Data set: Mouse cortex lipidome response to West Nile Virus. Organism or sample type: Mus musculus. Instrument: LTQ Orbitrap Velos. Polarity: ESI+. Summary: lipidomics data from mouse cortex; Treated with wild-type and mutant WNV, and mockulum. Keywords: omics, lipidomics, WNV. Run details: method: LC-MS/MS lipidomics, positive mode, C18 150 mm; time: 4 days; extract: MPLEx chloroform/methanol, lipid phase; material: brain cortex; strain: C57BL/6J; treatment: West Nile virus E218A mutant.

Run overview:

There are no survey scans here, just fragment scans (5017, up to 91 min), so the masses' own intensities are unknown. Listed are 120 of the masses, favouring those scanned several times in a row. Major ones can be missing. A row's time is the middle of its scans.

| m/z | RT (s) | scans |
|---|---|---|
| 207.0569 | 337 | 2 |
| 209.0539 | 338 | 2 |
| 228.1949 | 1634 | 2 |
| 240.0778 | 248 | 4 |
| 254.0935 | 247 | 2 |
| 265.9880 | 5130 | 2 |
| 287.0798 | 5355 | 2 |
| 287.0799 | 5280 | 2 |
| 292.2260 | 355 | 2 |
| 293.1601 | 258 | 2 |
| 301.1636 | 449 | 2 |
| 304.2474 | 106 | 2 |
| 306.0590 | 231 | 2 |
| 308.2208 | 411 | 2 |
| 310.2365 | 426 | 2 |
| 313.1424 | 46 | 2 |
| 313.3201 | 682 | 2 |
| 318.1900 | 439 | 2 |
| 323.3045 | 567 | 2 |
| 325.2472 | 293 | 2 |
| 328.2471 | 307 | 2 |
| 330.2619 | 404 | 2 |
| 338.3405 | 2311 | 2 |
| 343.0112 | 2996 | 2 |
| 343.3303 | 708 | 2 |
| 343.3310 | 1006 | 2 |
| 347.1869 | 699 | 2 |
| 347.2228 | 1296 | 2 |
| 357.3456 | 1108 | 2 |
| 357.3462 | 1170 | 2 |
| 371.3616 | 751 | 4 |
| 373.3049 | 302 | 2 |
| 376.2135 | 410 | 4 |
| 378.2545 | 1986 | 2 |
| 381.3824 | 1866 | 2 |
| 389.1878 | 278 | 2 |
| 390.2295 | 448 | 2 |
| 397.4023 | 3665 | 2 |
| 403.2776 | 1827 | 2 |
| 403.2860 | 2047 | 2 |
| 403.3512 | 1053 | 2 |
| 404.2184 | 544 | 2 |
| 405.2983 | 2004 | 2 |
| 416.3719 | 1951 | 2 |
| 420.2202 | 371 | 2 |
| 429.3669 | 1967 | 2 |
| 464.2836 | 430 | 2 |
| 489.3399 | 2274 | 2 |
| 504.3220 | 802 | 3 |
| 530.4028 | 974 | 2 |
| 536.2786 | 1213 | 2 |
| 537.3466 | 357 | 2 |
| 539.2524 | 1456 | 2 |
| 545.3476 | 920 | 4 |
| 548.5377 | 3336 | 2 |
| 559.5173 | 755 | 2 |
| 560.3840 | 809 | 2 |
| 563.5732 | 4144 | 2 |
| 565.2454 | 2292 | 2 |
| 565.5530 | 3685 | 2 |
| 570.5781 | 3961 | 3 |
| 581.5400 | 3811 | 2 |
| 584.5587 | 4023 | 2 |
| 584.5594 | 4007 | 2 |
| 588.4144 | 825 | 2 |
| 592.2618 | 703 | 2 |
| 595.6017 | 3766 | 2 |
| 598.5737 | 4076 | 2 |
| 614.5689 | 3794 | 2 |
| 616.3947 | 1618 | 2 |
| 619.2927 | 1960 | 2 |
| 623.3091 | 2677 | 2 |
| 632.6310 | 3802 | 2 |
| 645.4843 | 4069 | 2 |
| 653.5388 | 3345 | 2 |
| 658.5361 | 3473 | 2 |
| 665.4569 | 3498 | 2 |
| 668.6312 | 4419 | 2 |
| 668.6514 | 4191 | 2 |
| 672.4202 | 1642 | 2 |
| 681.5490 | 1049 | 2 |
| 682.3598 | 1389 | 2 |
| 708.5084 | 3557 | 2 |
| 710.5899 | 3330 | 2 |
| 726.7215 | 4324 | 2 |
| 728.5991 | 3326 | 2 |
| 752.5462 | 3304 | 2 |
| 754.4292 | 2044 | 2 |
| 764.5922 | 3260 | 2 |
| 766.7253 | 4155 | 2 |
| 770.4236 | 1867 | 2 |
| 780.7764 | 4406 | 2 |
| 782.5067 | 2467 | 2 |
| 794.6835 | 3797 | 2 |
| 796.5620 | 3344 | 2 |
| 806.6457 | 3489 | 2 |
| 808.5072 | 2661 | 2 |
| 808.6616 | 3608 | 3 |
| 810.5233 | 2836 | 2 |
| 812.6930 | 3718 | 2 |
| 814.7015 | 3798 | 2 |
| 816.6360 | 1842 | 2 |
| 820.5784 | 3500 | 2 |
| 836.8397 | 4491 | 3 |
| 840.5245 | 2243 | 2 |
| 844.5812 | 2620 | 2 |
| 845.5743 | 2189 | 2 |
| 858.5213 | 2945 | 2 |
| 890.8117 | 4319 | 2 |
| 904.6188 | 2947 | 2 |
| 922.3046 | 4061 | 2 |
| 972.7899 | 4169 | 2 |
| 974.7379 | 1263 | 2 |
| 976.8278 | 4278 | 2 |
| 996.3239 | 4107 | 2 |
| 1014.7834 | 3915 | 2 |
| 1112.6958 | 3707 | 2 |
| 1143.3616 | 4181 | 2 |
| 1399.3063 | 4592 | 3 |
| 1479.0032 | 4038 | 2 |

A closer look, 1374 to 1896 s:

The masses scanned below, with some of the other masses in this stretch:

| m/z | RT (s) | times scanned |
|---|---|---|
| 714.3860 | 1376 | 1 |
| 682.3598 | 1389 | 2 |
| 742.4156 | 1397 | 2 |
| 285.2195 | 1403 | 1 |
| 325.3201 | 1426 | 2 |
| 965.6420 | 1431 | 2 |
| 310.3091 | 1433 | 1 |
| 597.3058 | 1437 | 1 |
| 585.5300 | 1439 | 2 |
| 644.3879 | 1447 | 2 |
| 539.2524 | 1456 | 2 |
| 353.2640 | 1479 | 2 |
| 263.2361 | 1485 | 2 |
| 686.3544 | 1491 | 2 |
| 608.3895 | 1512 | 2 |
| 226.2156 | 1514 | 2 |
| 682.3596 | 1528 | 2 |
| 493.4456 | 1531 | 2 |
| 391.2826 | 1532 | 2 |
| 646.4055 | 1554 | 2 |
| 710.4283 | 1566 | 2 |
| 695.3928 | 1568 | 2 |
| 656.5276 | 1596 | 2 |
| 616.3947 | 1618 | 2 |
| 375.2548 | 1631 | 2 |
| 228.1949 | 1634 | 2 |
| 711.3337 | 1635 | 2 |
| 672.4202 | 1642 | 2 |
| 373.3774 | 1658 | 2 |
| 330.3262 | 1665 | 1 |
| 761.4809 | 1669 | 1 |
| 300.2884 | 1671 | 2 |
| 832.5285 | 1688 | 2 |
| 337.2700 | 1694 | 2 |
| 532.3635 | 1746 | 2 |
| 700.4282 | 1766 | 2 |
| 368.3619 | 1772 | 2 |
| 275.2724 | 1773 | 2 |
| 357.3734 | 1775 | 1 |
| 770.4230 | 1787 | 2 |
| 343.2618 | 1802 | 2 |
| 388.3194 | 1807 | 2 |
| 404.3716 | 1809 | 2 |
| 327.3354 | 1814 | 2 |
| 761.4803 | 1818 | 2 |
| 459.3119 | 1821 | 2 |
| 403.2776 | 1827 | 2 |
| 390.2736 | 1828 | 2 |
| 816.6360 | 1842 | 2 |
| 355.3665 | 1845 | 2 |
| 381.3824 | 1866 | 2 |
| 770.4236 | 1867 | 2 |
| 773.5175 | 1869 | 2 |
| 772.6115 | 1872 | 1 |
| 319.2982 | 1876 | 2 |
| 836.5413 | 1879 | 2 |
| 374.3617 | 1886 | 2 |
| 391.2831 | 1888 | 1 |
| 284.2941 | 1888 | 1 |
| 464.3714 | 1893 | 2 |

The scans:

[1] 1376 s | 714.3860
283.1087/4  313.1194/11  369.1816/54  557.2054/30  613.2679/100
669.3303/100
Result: Losses from the precursor: C2H7N to 669.3303. Formula candidates: C30H61NNaO16+ 0.09.

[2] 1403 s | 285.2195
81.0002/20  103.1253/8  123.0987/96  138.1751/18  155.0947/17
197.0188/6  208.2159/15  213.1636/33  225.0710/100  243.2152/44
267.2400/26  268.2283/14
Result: Ion formula C20H29O+; adduct and structure open. This scan alone may not settle the call. Much of the strong signal is not assigned to this ion.

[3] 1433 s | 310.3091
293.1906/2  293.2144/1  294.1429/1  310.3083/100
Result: Tentative composition C20H40NO+. This scan alone may not settle the call.

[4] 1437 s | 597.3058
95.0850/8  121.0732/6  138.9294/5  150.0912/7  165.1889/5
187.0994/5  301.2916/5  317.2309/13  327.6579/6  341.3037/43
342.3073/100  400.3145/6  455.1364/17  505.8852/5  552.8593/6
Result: Small ions: 150.0912 C9H12NO+, 95.0850 C7H11+.

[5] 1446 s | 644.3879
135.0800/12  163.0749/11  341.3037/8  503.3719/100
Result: Tentative composition C33H59NO9P+. Confidence 0.88.
Peaks:
  135.0800 C9H11O+
  163.0749 C10H11O2+
  341.3037 C21H41O3+
  503.3719 C31H51O5+

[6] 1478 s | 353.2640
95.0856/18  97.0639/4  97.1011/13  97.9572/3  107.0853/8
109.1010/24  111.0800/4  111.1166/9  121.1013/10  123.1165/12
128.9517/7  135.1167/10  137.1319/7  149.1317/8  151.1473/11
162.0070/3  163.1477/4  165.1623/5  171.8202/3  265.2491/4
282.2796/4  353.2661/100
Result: Small ions: 151.1473 C11H19+, 149.1317 C11H17+, 137.1319 C10H17+, 135.1167 C10H15+, 123.1165 C9H15+, 121.1013 C9H13+, 111.1166 C8H15+, 109.1010 C8H13+, 107.0853 C8H11+, 97.1011 C7H13+, 95.0856 C7H11+.

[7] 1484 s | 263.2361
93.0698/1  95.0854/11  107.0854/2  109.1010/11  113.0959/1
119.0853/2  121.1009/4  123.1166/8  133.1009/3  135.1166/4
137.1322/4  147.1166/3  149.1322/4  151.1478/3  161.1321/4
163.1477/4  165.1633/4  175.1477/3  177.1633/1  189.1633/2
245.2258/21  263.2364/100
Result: Probably FA 18:2, C18H32O2, as [M+H-H2O]+. Confidence 0.72.
Peaks:
  93.0698 C7H9+
  95.0854 C7H11+
  107.0854 C8H11+
  109.1010 C8H13+
  113.0959 C7H13O+
  119.0853 C9H11+
  121.1009 C9H13+
  123.1166 C9H15+
  133.1009 C10H13+
  135.1166 C10H15+
  137.1322 C10H17+
  147.1166 C11H15+
  149.1322 C11H17+
  151.1478 C11H19+
  161.1321 C12H17+
  163.1477 C12H19+
  165.1633 C12H21+
  175.1477 C13H19+
  177.1633 C13H21+
  189.1633 C14H21+
  245.2258 C18H29+
  263.2364 C18H31O+ (precursor)

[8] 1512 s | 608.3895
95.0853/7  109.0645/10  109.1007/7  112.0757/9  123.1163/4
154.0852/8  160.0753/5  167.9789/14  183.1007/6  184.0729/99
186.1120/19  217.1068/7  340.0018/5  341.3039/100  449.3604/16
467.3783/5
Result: Tentative composition C30H59NO9P+. Confidence 0.66.
Peaks:
  95.0853 C7H11+
  109.0645 C7H9O+
  109.1007 C8H13+
  112.0757 C6H10NO+
  123.1163 C9H15+
  154.0852 C8H12NO2+
  160.0753 C10H10NO+
  183.1007 C10H15O3+
  184.0729 C5H15NO4P+
  186.1120 C9H16NO3+
  217.1068 C10H17O5+
  341.3039 C21H41O3+
  449.3604 C28H49O4+

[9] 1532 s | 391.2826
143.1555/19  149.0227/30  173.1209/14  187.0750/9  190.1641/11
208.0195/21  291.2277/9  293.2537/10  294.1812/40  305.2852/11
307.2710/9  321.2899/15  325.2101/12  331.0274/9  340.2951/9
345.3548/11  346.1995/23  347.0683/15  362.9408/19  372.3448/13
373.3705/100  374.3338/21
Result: Tentative composition C24H39O4+.

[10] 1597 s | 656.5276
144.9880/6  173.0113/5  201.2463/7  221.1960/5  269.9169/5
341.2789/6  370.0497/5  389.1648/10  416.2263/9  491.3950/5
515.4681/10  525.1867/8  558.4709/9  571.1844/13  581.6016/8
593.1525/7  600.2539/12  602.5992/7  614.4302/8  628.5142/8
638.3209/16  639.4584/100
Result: Ion formula C34H74NO10+; adduct and structure open. This scan alone may not settle the call. Much of the strong signal is not assigned to this ion.

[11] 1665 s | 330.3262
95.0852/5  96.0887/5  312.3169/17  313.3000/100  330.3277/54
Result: Losses from the precursor: NH3 to 313.3000, H2O to 312.3169.

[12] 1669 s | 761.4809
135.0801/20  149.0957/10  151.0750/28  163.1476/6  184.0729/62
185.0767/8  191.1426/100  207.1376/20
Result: Small ions: 163.1476 C12H19+, 149.0957 C10H13O+, 135.0801 C9H11O+.

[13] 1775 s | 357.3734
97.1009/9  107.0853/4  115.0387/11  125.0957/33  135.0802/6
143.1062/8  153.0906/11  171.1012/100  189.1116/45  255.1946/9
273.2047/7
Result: Small ions: 135.0802 C9H11O+, 125.0957 C8H13O+, 115.0387 C5H7O3+, 97.1009 C7H13+.

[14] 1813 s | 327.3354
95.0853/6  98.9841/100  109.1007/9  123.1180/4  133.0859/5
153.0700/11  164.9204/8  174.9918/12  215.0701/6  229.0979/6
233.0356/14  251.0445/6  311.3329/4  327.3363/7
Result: Small ions: 109.1007 C8H13+, 95.0853 C7H11+.

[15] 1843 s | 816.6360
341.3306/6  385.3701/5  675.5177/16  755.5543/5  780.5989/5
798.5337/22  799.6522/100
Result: Ion formula C42H90NO13+; adduct and structure open. This scan alone may not settle the call. Much of the strong signal is not assigned to this ion.

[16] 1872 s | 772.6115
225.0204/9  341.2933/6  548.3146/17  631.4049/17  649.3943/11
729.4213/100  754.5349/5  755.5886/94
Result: Tentative composition C40H86NO12+. This scan alone may not settle the call. Much of the strong signal is not assigned to this ion.

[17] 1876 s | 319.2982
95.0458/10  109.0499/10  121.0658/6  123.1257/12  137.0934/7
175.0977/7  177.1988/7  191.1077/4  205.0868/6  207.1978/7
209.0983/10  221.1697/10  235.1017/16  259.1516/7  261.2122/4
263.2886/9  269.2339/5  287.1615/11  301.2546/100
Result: Ion formula C22H39O+; adduct and structure open. This scan alone may not settle the call. Much of the strong signal is not assigned to this ion.

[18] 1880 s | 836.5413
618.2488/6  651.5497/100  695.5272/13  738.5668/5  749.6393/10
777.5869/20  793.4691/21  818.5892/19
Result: Probably PS 40:6, C46H78NO10P, as [M+H]+. This scan alone may not settle the call. Confidence 0.87.
Peaks:
  738.5668 C46H76NO6+

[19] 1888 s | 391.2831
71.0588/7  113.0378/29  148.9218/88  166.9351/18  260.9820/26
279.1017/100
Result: Tentative composition C24H39O4+. This scan alone may not settle the call. Much of the strong signal is not assigned to this ion.

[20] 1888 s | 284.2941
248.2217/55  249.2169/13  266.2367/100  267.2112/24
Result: Tentative composition C18H38NO+. This scan alone may not settle the call. Much of the strong signal is not assigned to this ion.

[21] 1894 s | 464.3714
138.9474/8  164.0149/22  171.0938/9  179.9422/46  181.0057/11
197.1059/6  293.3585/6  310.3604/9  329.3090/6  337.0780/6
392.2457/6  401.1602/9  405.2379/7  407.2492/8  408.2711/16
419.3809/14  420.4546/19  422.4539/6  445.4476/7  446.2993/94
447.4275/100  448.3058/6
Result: Tentative composition C28H50NO4+. Much of the strong signal is not assigned to this ion.

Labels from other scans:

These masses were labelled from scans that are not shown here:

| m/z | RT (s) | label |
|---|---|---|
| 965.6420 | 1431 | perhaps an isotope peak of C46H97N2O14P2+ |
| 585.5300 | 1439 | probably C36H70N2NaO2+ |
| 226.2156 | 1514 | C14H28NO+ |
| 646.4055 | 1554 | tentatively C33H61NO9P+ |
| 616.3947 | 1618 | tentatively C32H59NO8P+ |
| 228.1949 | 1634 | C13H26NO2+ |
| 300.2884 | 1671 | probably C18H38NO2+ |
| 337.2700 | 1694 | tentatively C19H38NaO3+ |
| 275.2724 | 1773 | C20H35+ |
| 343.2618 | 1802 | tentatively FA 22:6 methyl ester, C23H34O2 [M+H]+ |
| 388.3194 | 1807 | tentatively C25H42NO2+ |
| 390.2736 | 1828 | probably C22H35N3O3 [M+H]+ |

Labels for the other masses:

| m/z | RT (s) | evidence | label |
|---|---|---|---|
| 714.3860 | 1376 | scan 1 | unassigned |
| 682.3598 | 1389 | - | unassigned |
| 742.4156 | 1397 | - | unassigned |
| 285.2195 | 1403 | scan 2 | probably C20H29O+ (the spectrum may be mixed) |
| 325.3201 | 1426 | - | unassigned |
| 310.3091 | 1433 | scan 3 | tentatively C20H40NO+ |
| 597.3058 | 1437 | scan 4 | unassigned |
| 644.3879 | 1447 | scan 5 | tentatively C33H59NO9P+ |
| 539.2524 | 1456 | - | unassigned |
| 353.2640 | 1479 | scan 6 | unassigned |
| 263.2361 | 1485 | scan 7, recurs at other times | likely FA 18:2, C18H32O2 [M+H-H2O]+ (perhaps background, or a peak's tail) |
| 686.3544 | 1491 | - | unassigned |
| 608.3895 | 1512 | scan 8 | tentatively C30H59NO9P+ |
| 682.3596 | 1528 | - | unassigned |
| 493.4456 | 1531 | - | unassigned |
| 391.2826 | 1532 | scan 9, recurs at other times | tentatively C24H39O4+ (perhaps background, or a peak's tail) |
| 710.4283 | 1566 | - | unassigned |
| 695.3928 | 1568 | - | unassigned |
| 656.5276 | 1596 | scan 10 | probably C34H74NO10+ (the spectrum may be mixed) |
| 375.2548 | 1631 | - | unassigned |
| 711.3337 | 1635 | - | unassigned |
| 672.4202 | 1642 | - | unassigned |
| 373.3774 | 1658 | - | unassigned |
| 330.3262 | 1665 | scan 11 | unassigned |
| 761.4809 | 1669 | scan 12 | unassigned |
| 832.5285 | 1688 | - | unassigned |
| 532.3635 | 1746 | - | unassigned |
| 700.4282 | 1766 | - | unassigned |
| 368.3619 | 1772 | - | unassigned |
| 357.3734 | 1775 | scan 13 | unassigned |
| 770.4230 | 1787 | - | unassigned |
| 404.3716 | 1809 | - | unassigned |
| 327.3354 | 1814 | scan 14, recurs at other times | unassigned (perhaps background, or a peak's tail) |
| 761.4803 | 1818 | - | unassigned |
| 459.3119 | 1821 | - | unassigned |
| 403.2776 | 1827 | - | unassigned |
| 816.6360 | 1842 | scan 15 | probably C42H90NO13+ (the spectrum may be mixed) |
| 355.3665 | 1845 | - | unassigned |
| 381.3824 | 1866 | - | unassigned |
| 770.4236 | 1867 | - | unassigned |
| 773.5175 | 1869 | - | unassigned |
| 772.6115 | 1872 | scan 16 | tentatively C40H86NO12+ (the spectrum may be mixed) |
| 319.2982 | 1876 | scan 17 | probably C22H39O+ (the spectrum may be mixed) |
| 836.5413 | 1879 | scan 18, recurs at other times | likely PS 40:6, C46H78NO10P [M+H]+ (perhaps background, or a peak's tail) |
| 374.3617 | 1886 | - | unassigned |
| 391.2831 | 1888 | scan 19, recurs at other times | tentatively C24H39O4+ (the spectrum may be mixed) (perhaps background, or a peak's tail) |
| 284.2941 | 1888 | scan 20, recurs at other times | tentatively C18H38NO+ (the spectrum may be mixed) (perhaps background, or a peak's tail) |
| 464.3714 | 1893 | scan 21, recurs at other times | tentatively C28H50NO4+ (the spectrum may be mixed) (perhaps background, or a peak's tail) |